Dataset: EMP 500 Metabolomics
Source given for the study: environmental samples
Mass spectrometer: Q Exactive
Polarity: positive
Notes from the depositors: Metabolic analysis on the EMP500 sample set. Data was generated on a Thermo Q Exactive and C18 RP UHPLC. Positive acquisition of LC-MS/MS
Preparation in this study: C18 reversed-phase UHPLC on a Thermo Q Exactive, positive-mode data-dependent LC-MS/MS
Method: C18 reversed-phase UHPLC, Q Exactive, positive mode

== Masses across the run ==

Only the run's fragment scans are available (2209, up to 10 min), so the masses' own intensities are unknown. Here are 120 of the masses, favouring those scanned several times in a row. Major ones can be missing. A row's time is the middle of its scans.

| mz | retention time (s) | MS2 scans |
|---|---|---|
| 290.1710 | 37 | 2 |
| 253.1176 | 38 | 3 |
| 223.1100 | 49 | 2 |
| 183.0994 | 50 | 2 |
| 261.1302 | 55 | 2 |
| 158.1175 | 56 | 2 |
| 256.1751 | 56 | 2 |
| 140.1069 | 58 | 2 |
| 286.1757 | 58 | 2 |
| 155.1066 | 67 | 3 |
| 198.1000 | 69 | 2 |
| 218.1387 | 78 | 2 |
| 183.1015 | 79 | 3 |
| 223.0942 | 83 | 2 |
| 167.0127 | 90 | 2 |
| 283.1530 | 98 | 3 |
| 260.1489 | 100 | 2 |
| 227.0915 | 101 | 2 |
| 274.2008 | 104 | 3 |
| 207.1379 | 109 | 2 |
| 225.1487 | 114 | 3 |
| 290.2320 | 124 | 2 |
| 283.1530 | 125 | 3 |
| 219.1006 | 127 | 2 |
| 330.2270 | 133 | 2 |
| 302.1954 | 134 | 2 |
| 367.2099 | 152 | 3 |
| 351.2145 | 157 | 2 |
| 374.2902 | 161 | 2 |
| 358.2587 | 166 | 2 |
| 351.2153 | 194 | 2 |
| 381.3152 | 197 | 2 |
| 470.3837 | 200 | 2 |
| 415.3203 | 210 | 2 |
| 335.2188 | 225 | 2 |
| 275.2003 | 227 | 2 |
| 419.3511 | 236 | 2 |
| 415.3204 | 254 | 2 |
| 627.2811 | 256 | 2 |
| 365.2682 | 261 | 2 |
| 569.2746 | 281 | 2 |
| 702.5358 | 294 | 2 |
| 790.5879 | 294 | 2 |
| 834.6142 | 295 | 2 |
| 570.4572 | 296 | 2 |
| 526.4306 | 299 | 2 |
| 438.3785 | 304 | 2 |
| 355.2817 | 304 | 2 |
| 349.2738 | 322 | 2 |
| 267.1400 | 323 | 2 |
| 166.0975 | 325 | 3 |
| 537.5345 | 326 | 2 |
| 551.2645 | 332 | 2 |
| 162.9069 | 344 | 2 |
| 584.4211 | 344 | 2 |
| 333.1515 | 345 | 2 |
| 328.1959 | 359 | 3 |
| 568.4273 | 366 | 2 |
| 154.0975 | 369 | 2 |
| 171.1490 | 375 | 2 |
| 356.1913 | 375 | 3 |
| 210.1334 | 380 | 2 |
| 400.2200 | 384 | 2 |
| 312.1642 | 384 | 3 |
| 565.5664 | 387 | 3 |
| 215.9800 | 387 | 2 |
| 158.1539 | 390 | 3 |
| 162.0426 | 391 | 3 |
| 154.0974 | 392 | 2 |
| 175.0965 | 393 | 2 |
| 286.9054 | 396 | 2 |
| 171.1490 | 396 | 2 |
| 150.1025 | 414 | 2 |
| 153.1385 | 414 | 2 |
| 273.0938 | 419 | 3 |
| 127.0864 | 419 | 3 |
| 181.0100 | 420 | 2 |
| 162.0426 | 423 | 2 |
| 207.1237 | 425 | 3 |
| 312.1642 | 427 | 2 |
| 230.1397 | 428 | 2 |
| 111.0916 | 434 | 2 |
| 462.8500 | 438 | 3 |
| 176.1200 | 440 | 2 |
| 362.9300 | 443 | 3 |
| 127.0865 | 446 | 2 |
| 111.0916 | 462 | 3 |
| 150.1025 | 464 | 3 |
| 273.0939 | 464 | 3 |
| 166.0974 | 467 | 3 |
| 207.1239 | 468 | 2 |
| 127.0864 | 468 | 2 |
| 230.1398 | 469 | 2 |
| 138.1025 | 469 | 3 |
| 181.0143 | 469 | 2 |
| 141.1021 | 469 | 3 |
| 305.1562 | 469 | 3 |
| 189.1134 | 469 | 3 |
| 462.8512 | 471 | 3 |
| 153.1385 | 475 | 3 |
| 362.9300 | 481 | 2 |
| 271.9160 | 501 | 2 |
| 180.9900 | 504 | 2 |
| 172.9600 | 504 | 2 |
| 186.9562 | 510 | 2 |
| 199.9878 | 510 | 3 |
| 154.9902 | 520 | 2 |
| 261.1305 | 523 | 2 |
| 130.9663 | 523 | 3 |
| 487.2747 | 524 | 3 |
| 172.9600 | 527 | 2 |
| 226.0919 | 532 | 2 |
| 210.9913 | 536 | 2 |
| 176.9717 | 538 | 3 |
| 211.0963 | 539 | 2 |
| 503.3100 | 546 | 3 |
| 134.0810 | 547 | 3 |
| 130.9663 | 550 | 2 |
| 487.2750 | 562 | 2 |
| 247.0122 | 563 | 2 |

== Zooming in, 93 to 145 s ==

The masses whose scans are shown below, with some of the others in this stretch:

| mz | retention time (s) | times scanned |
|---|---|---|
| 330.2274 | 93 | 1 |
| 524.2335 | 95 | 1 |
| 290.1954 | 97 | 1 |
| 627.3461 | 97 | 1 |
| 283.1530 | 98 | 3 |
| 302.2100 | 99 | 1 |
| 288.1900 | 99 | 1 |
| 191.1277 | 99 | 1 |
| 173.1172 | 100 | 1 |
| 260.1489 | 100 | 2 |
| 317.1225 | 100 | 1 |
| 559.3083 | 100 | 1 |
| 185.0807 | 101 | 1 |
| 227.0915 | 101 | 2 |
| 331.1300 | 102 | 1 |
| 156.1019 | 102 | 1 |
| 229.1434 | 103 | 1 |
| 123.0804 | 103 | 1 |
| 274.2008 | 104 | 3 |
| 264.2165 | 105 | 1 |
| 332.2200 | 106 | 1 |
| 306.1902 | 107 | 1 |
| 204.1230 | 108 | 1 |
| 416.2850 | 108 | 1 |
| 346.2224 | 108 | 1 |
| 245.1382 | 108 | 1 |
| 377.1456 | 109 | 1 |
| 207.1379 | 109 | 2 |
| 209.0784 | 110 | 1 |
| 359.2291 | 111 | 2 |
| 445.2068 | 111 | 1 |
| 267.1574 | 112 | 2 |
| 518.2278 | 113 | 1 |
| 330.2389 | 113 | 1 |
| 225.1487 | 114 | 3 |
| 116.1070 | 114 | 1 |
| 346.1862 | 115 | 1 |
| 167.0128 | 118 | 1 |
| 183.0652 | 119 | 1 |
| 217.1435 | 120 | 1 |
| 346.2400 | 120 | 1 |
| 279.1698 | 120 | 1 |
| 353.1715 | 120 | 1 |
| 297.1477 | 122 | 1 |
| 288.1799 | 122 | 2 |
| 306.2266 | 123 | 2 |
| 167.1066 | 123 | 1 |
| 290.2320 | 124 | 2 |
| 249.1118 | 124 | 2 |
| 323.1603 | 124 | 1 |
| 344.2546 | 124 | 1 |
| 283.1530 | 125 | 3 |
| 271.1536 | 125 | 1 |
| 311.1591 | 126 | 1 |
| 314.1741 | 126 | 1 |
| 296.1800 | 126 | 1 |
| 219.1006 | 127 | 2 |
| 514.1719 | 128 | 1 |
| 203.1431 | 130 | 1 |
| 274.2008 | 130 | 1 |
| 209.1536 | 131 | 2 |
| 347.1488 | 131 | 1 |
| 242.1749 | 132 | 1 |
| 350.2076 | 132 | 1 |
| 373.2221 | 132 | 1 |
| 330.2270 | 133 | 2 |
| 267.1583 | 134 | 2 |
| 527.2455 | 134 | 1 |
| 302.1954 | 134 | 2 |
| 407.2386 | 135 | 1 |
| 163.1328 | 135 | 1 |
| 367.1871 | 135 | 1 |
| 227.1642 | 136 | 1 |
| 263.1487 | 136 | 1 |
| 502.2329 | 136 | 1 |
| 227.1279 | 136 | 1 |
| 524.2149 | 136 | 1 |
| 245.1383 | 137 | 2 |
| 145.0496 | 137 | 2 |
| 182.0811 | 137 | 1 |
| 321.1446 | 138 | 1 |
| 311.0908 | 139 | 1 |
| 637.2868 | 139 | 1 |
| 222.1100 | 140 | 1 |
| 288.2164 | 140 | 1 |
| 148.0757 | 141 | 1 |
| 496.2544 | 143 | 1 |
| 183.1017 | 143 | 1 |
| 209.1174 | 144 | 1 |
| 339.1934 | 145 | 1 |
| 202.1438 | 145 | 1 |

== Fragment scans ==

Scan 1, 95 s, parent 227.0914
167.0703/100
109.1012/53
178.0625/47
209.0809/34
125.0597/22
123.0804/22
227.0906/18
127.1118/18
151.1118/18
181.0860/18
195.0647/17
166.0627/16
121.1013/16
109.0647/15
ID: Ion C11H15O5+, likely [M+H]+ of C11H14O5; structure open. (p = 0.80).
Peaks:
- 109.0647: C7H9O+
- 109.1012: C8H13+
- 121.1013: C9H13+
- 123.0804: C8H11O+
- 125.0597: C7H9O2+
- 127.1118: C8H15O+ (loss of C3O4)
- 166.0627: C9H10O3+•
- 167.0703: C9H11O3+ (loss of C2H4O2)
- 178.0625: C10H10O3+•
- 181.0860: C10H13O3+ (loss of CH2O2)
- 195.0647: C10H11O4+ (loss of CH4O)
- 209.0809: C11H13O4+ (loss of H2O)
- 227.0906: C11H15O5+ precursor

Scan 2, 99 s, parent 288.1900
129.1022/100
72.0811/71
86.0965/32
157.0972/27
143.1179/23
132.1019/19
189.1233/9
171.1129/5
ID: Ion C13H26N3O4+, likely [M+H]+ of C13H25N3O4; structure open. (p = 0.99). Class: Carboxylic acids and derivatives.
Peaks:
- 72.0811: C4H10N+
- 86.0965: C5H12N+
- 129.1022: C6H13N2O+
- 132.1019: C6H14NO2+
- 143.1179: C7H15N2O+
- 157.0972: C7H13N2O2+
- 171.1129: C8H15N2O2+
- 189.1233: C8H17N2O3+ (loss of C5H9NO)
Possible structures for C13H25N3O4 [M+H]+ (probability):
- Gly-Val-Leu, CC(C)CC(NC(=O)C(NC(=O)CN)C(C)C)C(=O)O 0.32
- Gly-Val-Ile, CCC(C)C(NC(=O)C(NC(=O)CN)C(C)C)C(=O)O 0.07
- something else 0.61

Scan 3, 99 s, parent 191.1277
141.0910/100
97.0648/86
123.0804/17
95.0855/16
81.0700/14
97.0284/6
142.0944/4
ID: Ion C9H19O4+, likely [M+H]+ of C9H18O4; structure open. (p = 0.95).
Peaks:
- 81.0700: C6H9+
- 95.0855: C7H11+
- 97.0284: C5H5O2+
- 97.0648: C6H9O+
- 123.0804: C8H11O+
- 141.0910: C8H13O2+
Possible structures for C9H18O4 [M+H]+ (probability):
- 2-(methoxymethyl)-4,6-dimethyloxane-3,5-diol, COCC1OC(C)C(O)C(C)C1O 0.04
- methyl (6S)-6,8-dihydroxyoctanoate, COC(=O)CCCCC(O)CCO 0.04
- 2-(methoxymethyl)-5,6-dimethyloxane-3,4-diol, COCC1OC(C)C(C)C(O)C1O 0.04
- something else 0.88

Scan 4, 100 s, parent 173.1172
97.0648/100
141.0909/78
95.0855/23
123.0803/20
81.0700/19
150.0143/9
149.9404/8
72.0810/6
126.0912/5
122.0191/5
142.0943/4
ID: Elutes with scan 3, and together they fit one molecule, C9H18O4, as [M+H]+ there and [M+H-H2O]+ here. So this ion is probably C9H17O3+.
Peaks:
- 81.0700: C6H9+ (loss of C3H8O3)
- 95.0855: C7H11+ (loss of C2H6O3)
- 97.0648: C6H9O+ (loss of C3H8O2)
- 123.0803: C8H11O+
- 141.0909: C8H13O2+ (loss of CH4O)
Possible structures for C9H16O3 [M+H]+ (probability):
- methyl 3-(oxan-3-yl)propanoate, COC(=O)CCC1CCCOC1 0.11
- something else 0.89

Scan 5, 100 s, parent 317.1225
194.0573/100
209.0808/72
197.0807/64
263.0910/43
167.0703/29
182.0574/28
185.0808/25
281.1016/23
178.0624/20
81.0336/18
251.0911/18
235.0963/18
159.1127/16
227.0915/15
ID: Ion C14H21O8+, likely [M+H]+ of C14H20O8; structure open. (p = 0.97).
Peaks:
- 81.0336: C5H5O+
- 167.0703: C9H11O3+
- 178.0624: C10H10O3+•
- 182.0574: C9H10O4+•
- 185.0808: C9H13O4+
- 194.0573: C10H10O4+•
- 197.0807: C10H13O4+
- 209.0808: C11H13O4+
- 227.0915: C11H15O5+ (loss of C3H6O3)
- 235.0963: C13H15O4+
- 251.0911: C13H15O5+
- 263.0910: C14H15O5+ (loss of 3 H2O)
- 281.1016: C14H17O6+ (loss of 2 H2O)

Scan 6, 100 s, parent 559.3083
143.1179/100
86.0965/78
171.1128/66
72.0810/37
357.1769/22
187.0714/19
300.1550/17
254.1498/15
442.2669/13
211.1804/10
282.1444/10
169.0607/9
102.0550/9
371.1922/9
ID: Ion C24H43N6O9+, likely [M+H]+ of C24H42N6O9; structure open. (p = 0.92).
Peaks:
- 72.0810: C4H10N+
- 86.0965: C5H12N+
- 102.0550: C4H8NO2+
- 143.1179: C7H15N2O+
- 169.0607: C7H9N2O3+
- 171.1128: C8H15N2O2+
- 187.0714: C7H11N2O4+
- 211.1804: C12H23N2O+
- 254.1498: C12H20N3O3+
- 282.1444: C13H20N3O4+
- 300.1550: C13H22N3O5+
- 357.1769: C15H25N4O6+
- 371.1922: C16H27N4O6+
- 442.2669: C20H36N5O6+

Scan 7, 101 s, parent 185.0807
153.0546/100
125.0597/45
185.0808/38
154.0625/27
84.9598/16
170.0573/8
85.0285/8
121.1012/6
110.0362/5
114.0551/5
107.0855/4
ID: Level 3: C9H12O4 | [M+H]+ | 3,4,5-Trimethoxyphenol or isomer | COc1cc(O)cc(OC)c1OC. Belongs to Benzenoids / Phenols.
Peaks:
- 125.0597: C7H9O2+ (loss of C2H4O2)
- 153.0546: C8H9O3+ (loss of CH4O)
- 154.0625: C8H10O3+•
- 185.0808: C9H13O4+ precursor

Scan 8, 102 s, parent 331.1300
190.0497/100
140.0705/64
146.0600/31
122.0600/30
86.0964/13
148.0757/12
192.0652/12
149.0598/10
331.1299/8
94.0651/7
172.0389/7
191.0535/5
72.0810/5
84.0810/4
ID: Best ion formula, uncertain: C17H19N2O5+. (p = 0.50).
Peaks:
- 72.0810: C4H10N+
- 84.0810: C5H10N+
- 86.0964: C5H12N+
- 94.0651: C6H8N+
- 122.0600: C7H8NO+
- 140.0705: C7H10NO2+
- 146.0600: C9H8NO+
- 148.0757: C9H10NO+
- 149.0598: C9H9O2+
- 172.0389: C10H6NO2+
- 190.0497: C10H8NO3+
- 192.0652: C10H10NO3+
- 331.1299: C17H19N2O5+ precursor

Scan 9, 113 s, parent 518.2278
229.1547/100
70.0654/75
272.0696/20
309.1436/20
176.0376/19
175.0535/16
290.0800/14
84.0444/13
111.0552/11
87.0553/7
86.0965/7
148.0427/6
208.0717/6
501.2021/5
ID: Ion C21H36N5O8S+, likely [M+H]+ of C21H35N5O8S; structure open. (p = 0.72).
Peaks:
- 70.0654: C4H8N+
- 84.0444: C4H6NO+
- 86.0965: C5H12N+
- 87.0553: C3H7N2O+
- 111.0552: C5H7N2O+
- 148.0427: C5H10NO2S+
- 176.0376: C6H10NO3S+
- 208.0717: C9H10N3O3+
- 229.1547: C11H21N2O3+
- 290.0800: C10H16N3O5S+
- 501.2021: C21H33N4O8S+ (loss of NH3)

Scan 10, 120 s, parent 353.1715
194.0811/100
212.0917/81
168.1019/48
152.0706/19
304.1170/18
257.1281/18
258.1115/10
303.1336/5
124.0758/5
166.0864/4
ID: Best ion formula, uncertain: C17H25N2O6+. (p = 0.67).
Peaks:
- 124.0758: C7H10NO+
- 152.0706: C8H10NO2+
- 166.0864: C9H12NO2+
- 168.1019: C9H14NO2+
- 194.0811: C10H12NO3+
- 212.0917: C10H14NO4+
- 257.1281: C15H17N2O2+
- 258.1115: C15H16NO3+
- 303.1336: C16H19N2O4+
- 304.1170: C16H18NO5+

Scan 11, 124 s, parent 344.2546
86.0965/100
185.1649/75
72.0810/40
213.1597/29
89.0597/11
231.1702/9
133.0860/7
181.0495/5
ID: Ion C17H34N3O4+, likely [M+H]+ of C17H33N3O4; structure open. (p = 0.98). Class: Polypeptides.
Peaks:
- 72.0810: C4H10N+
- 86.0965: C5H12N+
- 181.0495: C9H9O4+
- 185.1649: C10H21N2O+
- 213.1597: C11H21N2O2+
- 231.1702: C11H23N2O3+
Possible structures for C17H33N3O4 [M+H]+ (probability):
- Val-Ile-Ile, CCC(C)C(NC(=O)C(NC(=O)C(N)C(C)C)C(C)CC)C(=O)O 0.06
- Val-Ile-Leu, CCC(C)C(NC(=O)C(N)C(C)C)C(=O)NC(CC(C)C)C(=O)O 0.04
- Val-Leu-Ile, CCC(C)C(NC(=O)C(CC(C)C)NC(=O)C(N)C(C)C)C(=O)O 0.03
- something else 0.87

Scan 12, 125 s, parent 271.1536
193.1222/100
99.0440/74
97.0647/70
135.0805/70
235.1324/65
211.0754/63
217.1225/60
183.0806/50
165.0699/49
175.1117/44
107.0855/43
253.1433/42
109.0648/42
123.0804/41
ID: Best ion formula, uncertain: C14H23O5+. This scan alone may not settle the call. (p = 0.80).
Peaks:
- 97.0647: C6H9O+
- 99.0440: C5H7O2+
- 107.0855: C8H11+
- 109.0648: C7H9O+
- 123.0804: C8H11O+
- 135.0805: C9H11O+
- 175.1117: C12H15O+
- 183.0806: C13H11O+
- 193.1222: C12H17O2+ (loss of C2H6O3)
- 217.1225: C14H17O2+ (loss of 3 H2O)
- 235.1324: C14H19O3+ (loss of 2 H2O)
- 253.1433: C14H21O4+ (loss of H2O)

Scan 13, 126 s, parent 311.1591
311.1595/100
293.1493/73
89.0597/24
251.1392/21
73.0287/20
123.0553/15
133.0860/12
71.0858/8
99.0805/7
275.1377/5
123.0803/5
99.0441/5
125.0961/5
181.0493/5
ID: Best ion formula, uncertain: C15H23N2O5+. This scan alone may not settle the call. (p = 0.70).
Peaks:
- 71.0858: C5H11+
- 73.0287: C3H5O2+
- 89.0597: C4H9O2+
- 99.0441: C5H7O2+
- 99.0805: C6H11O+
- 123.0553: C6H7N2O+
- 123.0803: C8H11O+
- 125.0961: C8H13O+
- 133.0860: C6H13O3+
- 181.0493: C9H9O4+
- 251.1392: C13H19N2O3+ (loss of C2H4O2)
- 275.1377: C15H19N2O3+ (loss of 2 H2O)
- 293.1493: C15H21N2O4+ (loss of H2O)
- 311.1595: C15H23N2O5+ precursor

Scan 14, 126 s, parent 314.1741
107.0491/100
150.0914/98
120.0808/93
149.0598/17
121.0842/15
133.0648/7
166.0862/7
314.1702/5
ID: Composition C19H24NO3+; not identified further. (p = 1.00).
Peaks:
- 107.0491: C7H7O+
- 120.0808: C8H10N+
- 133.0648: C9H9O+
- 149.0598: C9H9O2+
- 150.0914: C9H12NO+
- 166.0862: C9H12NO2+

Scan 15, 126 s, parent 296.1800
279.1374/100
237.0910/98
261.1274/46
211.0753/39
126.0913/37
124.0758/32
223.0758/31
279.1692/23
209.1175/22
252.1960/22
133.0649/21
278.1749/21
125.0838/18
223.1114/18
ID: Fragments with one fitting formula: 126.0913 C7H12NO+, 124.0758 C7H10NO+.

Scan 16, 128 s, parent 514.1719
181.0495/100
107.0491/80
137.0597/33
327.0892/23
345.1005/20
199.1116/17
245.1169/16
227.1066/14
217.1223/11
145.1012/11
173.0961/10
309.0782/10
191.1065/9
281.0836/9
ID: Precursor ion composition C20H30F2NO12+; no structure assigned.
Peaks:
- 107.0491: C7H7O+
- 137.0597: C8H9O2+
- 145.1012: C11H13+
- 173.0961: C12H13O+
- 181.0495: C9H9O4+
- 191.1065: C12H15O2+
- 199.1116: C14H15O+
- 217.1223: C14H17O2+
- 245.1169: C15H17O3+
- 281.0836: C11H15F2O6+
- 309.0782: C12H15F2O7+
- 327.0892: C12H17F2O8+

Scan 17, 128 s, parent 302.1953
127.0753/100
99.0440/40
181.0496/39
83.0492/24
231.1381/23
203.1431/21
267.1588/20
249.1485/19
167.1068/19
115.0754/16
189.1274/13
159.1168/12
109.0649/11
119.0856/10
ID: Ion C15H28NO5+, likely [M+NH4]+ of C15H24O5; structure open. (p = 0.74).
Peaks:
- 83.0492: C5H7O+
- 99.0440: C5H7O2+
- 109.0649: C7H9O+
- 115.0754: C6H11O2+
- 119.0856: C9H11+
- 127.0753: C7H11O2+
- 159.1168: C12H15+
- 167.1068: C10H15O2+
- 189.1274: C13H17O+
- 203.1431: C14H19O+
- 231.1381: C15H19O2+
- 249.1485: C15H21O3+ (loss of 2 H2O + NH3)
- 267.1588: C15H23O4+ (loss of H2O + NH3)

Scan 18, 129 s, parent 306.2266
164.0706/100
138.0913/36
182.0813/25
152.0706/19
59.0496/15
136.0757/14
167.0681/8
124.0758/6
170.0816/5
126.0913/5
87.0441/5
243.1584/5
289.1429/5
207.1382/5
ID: Best ion formula, uncertain: C15H32NO5+. This scan alone may not settle the call.

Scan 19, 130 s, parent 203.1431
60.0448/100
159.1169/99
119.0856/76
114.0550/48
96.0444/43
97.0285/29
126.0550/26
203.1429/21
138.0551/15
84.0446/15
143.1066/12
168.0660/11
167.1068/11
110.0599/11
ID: Best ion formula, uncertain: C14H19O+. Some main peaks are unassigned, so the spectrum may be mixed.

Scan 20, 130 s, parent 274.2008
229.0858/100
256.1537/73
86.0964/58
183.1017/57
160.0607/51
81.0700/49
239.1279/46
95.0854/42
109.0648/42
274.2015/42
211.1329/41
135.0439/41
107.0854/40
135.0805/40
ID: Best ion formula, uncertain: C14H28NO4+. This scan alone may not settle the call. (p = 0.69).
Peaks:
- 81.0700: C6H9+
- 86.0964: C5H12N+
- 95.0854: C7H11+
- 107.0854: C8H11+
- 109.0648: C7H9O+
- 135.0439: C8H7O2+
- 135.0805: C9H11O+
- 160.0607: C6H10NO4+
- 211.1329: C12H19O3+
- 274.2015: C14H28NO4+ precursor
Possible structures for C14H27NO4 [M+H]+ (probability):
- O=C(O)CCCNC(=O)CCCCCCCCCO (in silico) 0.06
- CCC1OC(COCCCC(N)=O)C(O)C(C)C1C 0.04
- something else 0.90

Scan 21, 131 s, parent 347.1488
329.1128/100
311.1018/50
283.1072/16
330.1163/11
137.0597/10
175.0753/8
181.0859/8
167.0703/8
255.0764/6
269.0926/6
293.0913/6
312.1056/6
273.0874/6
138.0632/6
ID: Composition C19H23O6+; not identified further. This scan alone may not settle the call. Some main peaks are unassigned, so the spectrum may be mixed.

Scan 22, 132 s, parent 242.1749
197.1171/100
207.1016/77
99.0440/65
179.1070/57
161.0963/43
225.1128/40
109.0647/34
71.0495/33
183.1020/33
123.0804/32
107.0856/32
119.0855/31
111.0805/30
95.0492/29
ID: Best ion formula, uncertain: C13H24NO3+. (p = 0.82).
Peaks:
- 71.0495: C4H7O+
- 95.0492: C6H7O+
- 99.0440: C5H7O2+
- 107.0856: C8H11+
- 109.0647: C7H9O+
- 111.0805: C7H11O+
- 119.0855: C9H11+
- 123.0804: C8H11O+
- 161.0963: C11H13O+
- 179.1070: C11H15O2+
- 183.1020: C10H15O3+ (loss of C3H9N)
- 197.1171: C11H17O3+ (loss of C2H7N)

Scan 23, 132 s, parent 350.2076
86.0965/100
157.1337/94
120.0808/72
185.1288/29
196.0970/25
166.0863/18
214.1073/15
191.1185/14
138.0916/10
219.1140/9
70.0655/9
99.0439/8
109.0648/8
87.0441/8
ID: Ion C18H28N3O4+, likely [M+H]+ of C18H27N3O4; structure open. (p = 0.96). Class: Polypeptides.
Peaks:
- 70.0655: C4H8N+
- 86.0965: C5H12N+
- 87.0441: C4H7O2+
- 99.0439: C5H7O2+
- 109.0648: C7H9O+
- 120.0808: C8H10N+
- 138.0916: C8H12NO+
- 157.1337: C8H17N2O+
- 166.0863: C9H12NO2+
- 185.1288: C9H17N2O2+
- 191.1185: C11H15N2O+
- 196.0970: C10H14NO3+
- 214.1073: C10H16NO4+
Possible structures for C18H27N3O4 [M+H]+ (probability):
- Ala-Ile-Phe, CCC(C)C(NC(=O)C(C)N)C(=O)NC(Cc1ccccc1)C(=O)O 0.08
- Leu-Ala-Phe, CC(C)CC(N)C(=O)NC(C)C(=O)NC(Cc1ccccc1)C(=O)O 0.05
- something else 0.87

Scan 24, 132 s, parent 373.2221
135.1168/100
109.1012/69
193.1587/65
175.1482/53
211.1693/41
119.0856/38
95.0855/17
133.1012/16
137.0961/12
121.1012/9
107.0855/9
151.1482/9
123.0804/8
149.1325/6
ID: Ion C19H33O7+, likely [M+H]+ of C19H32O7; structure open. (p = 0.98). Class: Fatty Acyls.
Peaks:
- 95.0855: C7H11+
- 107.0855: C8H11+
- 109.1012: C8H13+
- 119.0856: C9H11+
- 121.1012: C9H13+
- 123.0804: C8H11O+
- 133.1012: C10H13+
- 135.1168: C10H15+
- 137.0961: C9H13O+
- 149.1325: C11H17+
- 151.1482: C11H19+
- 175.1482: C13H19+
- 193.1587: C13H21O+
- 211.1693: C13H23O2+
Possible structures for C19H32O7 [M+H]+ (probability):
- CC1=CC(=O)CC(C)(C)C1CCC(C)OC1OC(CO)C(O)C(O)C1O 0.12
- something else 0.88

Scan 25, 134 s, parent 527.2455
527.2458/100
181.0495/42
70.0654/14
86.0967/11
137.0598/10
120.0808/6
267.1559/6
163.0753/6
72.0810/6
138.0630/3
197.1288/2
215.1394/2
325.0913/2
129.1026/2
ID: Fragments with one fitting formula: 129.1026 C6H13N2O+, 120.0808 C8H10N+, 86.0967 C5H12N+, 72.0810 C4H10N+, 70.0654 C4H8N+. Often a marker: 86.0967 (leucine or isoleucine immonium), 70.0654 (proline immonium); isomers are possible.

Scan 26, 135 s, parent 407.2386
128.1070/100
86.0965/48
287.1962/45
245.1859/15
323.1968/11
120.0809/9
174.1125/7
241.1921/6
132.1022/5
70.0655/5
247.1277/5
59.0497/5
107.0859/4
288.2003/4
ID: Mass differences fit C6H10O5 to 245.1859. Tentative formulas, best first: C18H35N2O8+ 0.55. Under C18H35N2O8+: peaks explained: 323.1968 C17H27N2O4+, 287.1962 C14H27N2O4+, 247.1277 C10H19N2O5+, 245.1859 C12H25N2O3+, 241.1921 C13H25N2O2+, 174.1125 C8H16NO3+, 132.1022 C6H14NO2+, 128.1070 C7H14NO+, 120.0809 C8H10N+, 107.0859 C8H11+, 86.0965 C5H12N+, 70.0655 C4H8N+, 59.0497 C3H7O+.

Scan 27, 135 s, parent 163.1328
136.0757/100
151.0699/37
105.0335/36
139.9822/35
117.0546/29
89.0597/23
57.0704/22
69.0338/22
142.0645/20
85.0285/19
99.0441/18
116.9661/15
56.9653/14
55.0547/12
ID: Best ion formula, uncertain: C8H19O3+. Some main peaks are unassigned, so the spectrum may be mixed.

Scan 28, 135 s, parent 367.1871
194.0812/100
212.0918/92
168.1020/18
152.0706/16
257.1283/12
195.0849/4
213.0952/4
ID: Best ion formula, uncertain: C18H27N2O6+. (p = 0.51).
Peaks:
- 152.0706: C8H10NO2+
- 168.1020: C9H14NO2+
- 194.0812: C10H12NO3+
- 212.0918: C10H14NO4+
- 257.1283: C15H17N2O2+

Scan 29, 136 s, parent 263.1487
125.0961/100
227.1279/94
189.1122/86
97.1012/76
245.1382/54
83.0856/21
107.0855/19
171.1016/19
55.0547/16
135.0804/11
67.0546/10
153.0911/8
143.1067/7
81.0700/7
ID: [M+H]+ of C12H22O6. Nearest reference: MG 9:1;O2; the fit is partial. Only the carbons, unsaturation and extra oxygens of the chain are known. Class: monoacylglycerol.
Peaks:
- 55.0547: C4H7+
- 67.0546: C5H7+
- 81.0700: C6H9+
- 83.0856: C6H11+
- 97.1012: C7H13+
- 107.0855: C8H11+
- 125.0961: C8H13O+
- 135.0804: C9H11O+
- 143.1067: C8H15O2+
- 153.0911: C9H13O2+
- 171.1016: C9H15O3+ (loss of C3H8O3)
- 189.1122: C9H17O4+ (loss of C3H6O2)
- 227.1279: C12H19O4+ (loss of 2 H2O)
- 245.1382: C12H21O5+ (loss of H2O)

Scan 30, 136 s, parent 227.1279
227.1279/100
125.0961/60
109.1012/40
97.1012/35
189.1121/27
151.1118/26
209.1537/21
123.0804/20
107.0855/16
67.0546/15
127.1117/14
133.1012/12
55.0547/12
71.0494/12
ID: Appears at about the same time as scan 29, and together they fit one molecule, C12H22O6, as [M+H]+ there and [M+H-2H2O]+ here. The ion is then C12H19O4+.
Peaks:
- 55.0547: C4H7+
- 67.0546: C5H7+
- 71.0494: C4H7O+
- 97.1012: C7H13+
- 107.0855: C8H11+
- 109.1012: C8H13+
- 123.0804: C8H11O+
- 125.0961: C8H13O+
- 127.1117: C8H15O+
- 133.1012: C10H13+ (loss of C2H6O4)
- 151.1118: C10H15O+ (loss of C2H4O3)
- 189.1121: C9H17O4+ (loss of C3H2)
- 227.1279: C12H19O4+ precursor

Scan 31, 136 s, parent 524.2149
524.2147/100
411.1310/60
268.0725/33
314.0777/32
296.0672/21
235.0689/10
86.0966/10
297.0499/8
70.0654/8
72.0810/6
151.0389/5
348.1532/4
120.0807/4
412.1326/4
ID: Ion C21H35N5NaO7S+, likely [M+Na]+ of C21H35N5O7S; structure open. (p = 0.85). Class: Polypeptides. This ion alone may not settle the call.
Peaks:
- 70.0654: C4H8N+
- 72.0810: C4H10N+
- 86.0966: C5H12N+
- 120.0807: C8H10N+
- 151.0389: C8H7O3+
- 235.0689: C9H12N2NaO4+
- 297.0499: C7H13N4O7S+
- 411.1310: C15H24N4NaO6S+
- 524.2147: C21H35N5NaO7S+ precursor

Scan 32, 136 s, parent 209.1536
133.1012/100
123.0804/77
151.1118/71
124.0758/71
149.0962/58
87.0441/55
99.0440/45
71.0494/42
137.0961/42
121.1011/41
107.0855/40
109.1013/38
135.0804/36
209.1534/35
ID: Ion C13H21O2+, likely [M+H]+ of C13H20O2; structure open. (p = 0.87).
Peaks:
- 71.0494: C4H7O+
- 87.0441: C4H7O2+
- 99.0440: C5H7O2+
- 107.0855: C8H11+
- 109.1013: C8H13+
- 121.1011: C9H13+ (loss of C4H8O2)
- 123.0804: C8H11O+ (loss of C5H10O)
- 133.1012: C10H13+ (loss of C3H8O2)
- 135.0804: C9H11O+ (loss of C4H10O)
- 137.0961: C9H13O+ (loss of C4H8O)
- 149.0962: C10H13O+ (loss of C3H8O)
- 151.1118: C10H15O+ (loss of C3H6O)
- 209.1534: C13H21O2+ precursor

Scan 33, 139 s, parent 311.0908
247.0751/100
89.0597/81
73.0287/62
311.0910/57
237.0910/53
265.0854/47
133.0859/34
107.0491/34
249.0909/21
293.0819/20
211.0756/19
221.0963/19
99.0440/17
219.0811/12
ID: Ion C18H15O5+, likely [M+H]+ of C18H14O5; structure open. (p = 0.84).
Peaks:
- 73.0287: C3H5O2+
- 99.0440: C5H7O2+
- 107.0491: C7H7O+
- 211.0756: C14H11O2+
- 219.0811: C16H11O+ (loss of C2H4O4)
- 221.0963: C16H13O+ (loss of C2H2O4)
- 237.0910: C16H13O2+ (loss of C2H2O3)
- 247.0751: C17H11O2+ (loss of CH2O2 + H2O)
- 249.0909: C17H13O2+ (loss of CH2O3)
- 265.0854: C17H13O3+ (loss of CH2O2)
- 293.0819: C18H13O4+ (loss of H2O)
- 311.0910: C18H15O5+ precursor

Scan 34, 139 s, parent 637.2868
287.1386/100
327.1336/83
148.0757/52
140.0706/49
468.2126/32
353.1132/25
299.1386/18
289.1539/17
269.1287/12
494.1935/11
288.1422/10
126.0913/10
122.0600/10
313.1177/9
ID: Ion C33H41N4O9+, likely [M+H]+ of C33H40N4O9; structure open. (p = 0.88). Class: Tetrapyrroles and derivatives.
Peaks:
- 122.0600: C7H8NO+
- 126.0913: C7H12NO+
- 140.0706: C7H10NO2+
- 148.0757: C9H10NO+
- 269.1287: C16H17N2O2+
- 287.1386: C16H19N2O3+
- 289.1539: C16H21N2O3+
- 299.1386: C17H19N2O3+
- 313.1177: C17H17N2O4+
- 327.1336: C18H19N2O4+
- 353.1132: C19H17N2O5+
- 468.2126: C25H30N3O6+
- 494.1935: C26H28N3O7+

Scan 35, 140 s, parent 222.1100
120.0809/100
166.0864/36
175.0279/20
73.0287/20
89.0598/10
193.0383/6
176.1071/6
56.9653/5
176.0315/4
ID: Ion C12H16NO3+, likely [M+H]+ of C12H15NO3; structure open. (p = 0.88). Class: Carboxylic acids and derivatives.
Peaks:
- 73.0287: C3H5O2+
- 120.0809: C8H10N+
- 166.0864: C9H12NO2+ (loss of C3H4O)
- 176.1071: C11H14NO+ (loss of CH2O2)

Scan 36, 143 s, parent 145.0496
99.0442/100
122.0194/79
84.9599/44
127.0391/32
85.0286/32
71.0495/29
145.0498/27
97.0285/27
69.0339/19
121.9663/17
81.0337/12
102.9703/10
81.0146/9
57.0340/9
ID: Best ion formula, uncertain: C6H9O4+. (p = 0.88).
Peaks:
- 57.0340: C3H5O+ (loss of C3H4O3)
- 69.0339: C4H5O+ (loss of C2H4O3)
- 71.0495: C4H7O+ (loss of C2H2O3)
- 81.0337: C5H5O+ (loss of CH2O2 + H2O)
- 85.0286: C4H5O2+ (loss of C2H4O2)
- 97.0285: C5H5O2+ (loss of CH4O2)
- 99.0442: C5H7O2+ (loss of CH2O2)
- 127.0391: C6H7O3+ (loss of H2O)
- 145.0498: C6H9O4+ precursor

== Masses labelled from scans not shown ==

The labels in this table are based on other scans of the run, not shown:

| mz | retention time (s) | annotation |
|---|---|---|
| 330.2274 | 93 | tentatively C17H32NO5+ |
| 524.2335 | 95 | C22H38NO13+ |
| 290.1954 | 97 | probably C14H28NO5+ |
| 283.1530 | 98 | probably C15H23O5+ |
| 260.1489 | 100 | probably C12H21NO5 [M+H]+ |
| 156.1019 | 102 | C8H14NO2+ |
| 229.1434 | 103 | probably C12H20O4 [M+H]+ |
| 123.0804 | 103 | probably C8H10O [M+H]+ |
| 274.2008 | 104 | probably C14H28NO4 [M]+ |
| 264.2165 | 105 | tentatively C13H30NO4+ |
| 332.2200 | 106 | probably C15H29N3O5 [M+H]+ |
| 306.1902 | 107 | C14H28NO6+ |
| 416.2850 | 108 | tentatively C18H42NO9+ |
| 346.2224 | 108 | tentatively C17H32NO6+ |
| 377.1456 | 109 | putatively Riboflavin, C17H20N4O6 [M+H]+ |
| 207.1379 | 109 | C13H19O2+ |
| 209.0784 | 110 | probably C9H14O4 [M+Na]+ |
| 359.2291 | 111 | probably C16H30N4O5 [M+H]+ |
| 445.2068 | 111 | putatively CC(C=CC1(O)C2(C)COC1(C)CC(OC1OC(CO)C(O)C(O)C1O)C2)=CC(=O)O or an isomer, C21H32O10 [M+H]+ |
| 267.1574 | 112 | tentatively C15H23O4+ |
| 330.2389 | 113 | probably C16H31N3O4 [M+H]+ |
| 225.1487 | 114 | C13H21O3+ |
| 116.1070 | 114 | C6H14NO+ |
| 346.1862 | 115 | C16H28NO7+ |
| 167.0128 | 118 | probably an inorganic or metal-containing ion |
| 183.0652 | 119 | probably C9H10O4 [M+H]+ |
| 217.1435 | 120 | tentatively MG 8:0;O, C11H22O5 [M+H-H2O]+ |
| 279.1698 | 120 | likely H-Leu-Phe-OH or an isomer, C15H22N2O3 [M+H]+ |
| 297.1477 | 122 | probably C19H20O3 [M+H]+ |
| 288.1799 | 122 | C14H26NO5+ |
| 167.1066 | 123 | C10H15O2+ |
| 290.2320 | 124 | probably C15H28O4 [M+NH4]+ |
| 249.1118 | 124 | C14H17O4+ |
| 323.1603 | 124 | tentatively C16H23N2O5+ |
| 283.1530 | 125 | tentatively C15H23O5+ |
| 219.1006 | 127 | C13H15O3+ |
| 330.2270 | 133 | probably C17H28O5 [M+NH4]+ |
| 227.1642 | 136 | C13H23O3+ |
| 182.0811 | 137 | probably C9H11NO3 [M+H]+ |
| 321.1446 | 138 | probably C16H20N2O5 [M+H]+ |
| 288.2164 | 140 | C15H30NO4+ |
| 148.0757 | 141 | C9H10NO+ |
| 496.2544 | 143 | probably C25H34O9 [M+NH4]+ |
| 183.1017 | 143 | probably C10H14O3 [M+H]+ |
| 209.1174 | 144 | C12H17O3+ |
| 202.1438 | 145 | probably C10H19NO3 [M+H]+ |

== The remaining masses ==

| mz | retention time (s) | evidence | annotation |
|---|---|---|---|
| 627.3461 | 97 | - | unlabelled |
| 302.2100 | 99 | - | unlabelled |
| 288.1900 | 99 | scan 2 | probably C13H25N3O4 [M+H]+ |
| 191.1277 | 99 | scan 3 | probably C9H18O4 [M+H]+ |
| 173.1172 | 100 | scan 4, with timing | probably [M+H-H2O]+ of the molecule that gives 191.1277 (C9H18O4) |
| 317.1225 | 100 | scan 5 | probably C14H20O8 [M+H]+ |
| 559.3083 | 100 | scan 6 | probably C24H42N6O9 [M+H]+ |
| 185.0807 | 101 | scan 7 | tentatively 3,4,5-Trimethoxyphenol or an isomer, C9H12O4 [M+H]+ |
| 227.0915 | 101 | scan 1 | probably C11H14O5 [M+H]+ |
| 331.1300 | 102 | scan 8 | tentatively C17H19N2O5+ |
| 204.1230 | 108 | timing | probably [M+NH4]+ of the molecule that gives 209.0784 (C9H14O4) |
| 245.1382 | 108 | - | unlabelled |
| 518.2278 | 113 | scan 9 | probably C21H35N5O8S [M+H]+ |
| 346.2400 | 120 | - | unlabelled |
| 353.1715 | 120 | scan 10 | tentatively C17H25N2O6+ |
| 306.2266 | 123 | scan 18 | tentatively C15H32NO5+ |
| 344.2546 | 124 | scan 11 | probably C17H33N3O4 [M+H]+ |
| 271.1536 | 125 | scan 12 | tentatively C14H23O5+ |
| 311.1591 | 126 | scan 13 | tentatively C15H23N2O5+ |
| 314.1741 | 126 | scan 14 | C19H24NO3+ |
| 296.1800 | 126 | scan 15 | unlabelled |
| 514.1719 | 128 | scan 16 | C20H30F2NO12+ |
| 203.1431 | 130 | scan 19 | tentatively C14H19O+ (the spectrum may be mixed) |
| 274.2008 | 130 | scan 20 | tentatively C14H28NO4+ |
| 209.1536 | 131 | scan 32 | probably C13H20O2 [M+H]+ |
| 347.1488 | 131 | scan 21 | probably C19H23O6+ (the spectrum may be mixed) |
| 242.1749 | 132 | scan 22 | tentatively C13H24NO3+ |
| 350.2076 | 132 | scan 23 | probably C18H27N3O4 [M+H]+ |
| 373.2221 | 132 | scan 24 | probably C19H32O7 [M+H]+ |
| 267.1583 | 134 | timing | probably [M+H-H2O]+ of the molecule that gives 302.1954 (C15H24O5) |
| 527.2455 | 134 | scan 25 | unlabelled |
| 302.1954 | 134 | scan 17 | probably C15H24O5 [M+NH4]+ |
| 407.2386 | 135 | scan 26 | unlabelled |
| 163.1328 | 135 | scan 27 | tentatively C8H19O3+ (the spectrum may be mixed) |
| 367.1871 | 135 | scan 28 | tentatively C18H27N2O6+ |
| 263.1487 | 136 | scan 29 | tentatively MG 9:1;O2 or an isomer, C12H22O6 [M+H]+ |
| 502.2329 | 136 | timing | probably [M+H]+ of the molecule that gives 524.2149 (C21H35N5O7S) |
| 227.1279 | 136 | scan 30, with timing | probably [M+H-2H2O]+ of the molecule that gives 263.1487 (tentatively MG 9:1;O2 or an isomer) |
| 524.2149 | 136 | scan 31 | probably C21H35N5O7S [M+Na]+ |
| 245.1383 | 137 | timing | probably [M+H-H2O]+ of the molecule that gives 263.1487 (tentatively MG 9:1;O2 or an isomer) |
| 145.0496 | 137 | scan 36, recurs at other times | tentatively C6H9O4+ (perhaps background, or a peak's tail) |
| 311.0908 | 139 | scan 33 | probably C18H14O5 [M+H]+ |
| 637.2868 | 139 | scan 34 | probably C33H40N4O9 [M+H]+ |
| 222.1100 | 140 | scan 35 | probably C12H15NO3 [M+H]+ |
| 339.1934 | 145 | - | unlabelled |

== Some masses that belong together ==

- At 99 s, 2 masses probably come from one molecule, C9H18O4: 191.1277 [M+H]+ and 173.1172 [M+H-H2O]+.
- At 110 s, 2 masses probably come from one molecule, C9H14O4: 209.0784 [M+Na]+ and 204.1230 [M+NH4]+.
- At 134 s, 2 masses probably come from one molecule, C15H24O5: 302.1954 [M+NH4]+ and 267.1583 [M+H-H2O]+.
- At 136 s, 3 masses probably come from one molecule, tentatively MG 9:1;O2 or an isomer (C12H22O6): 263.1487 [M+H]+, 245.1383 [M+H-H2O]+ and 227.1279 [M+H-2H2O]+.
- At 136 s, 2 masses probably come from one molecule, C21H35N5O7S: 524.2149 [M+Na]+ and 502.2329 [M+H]+.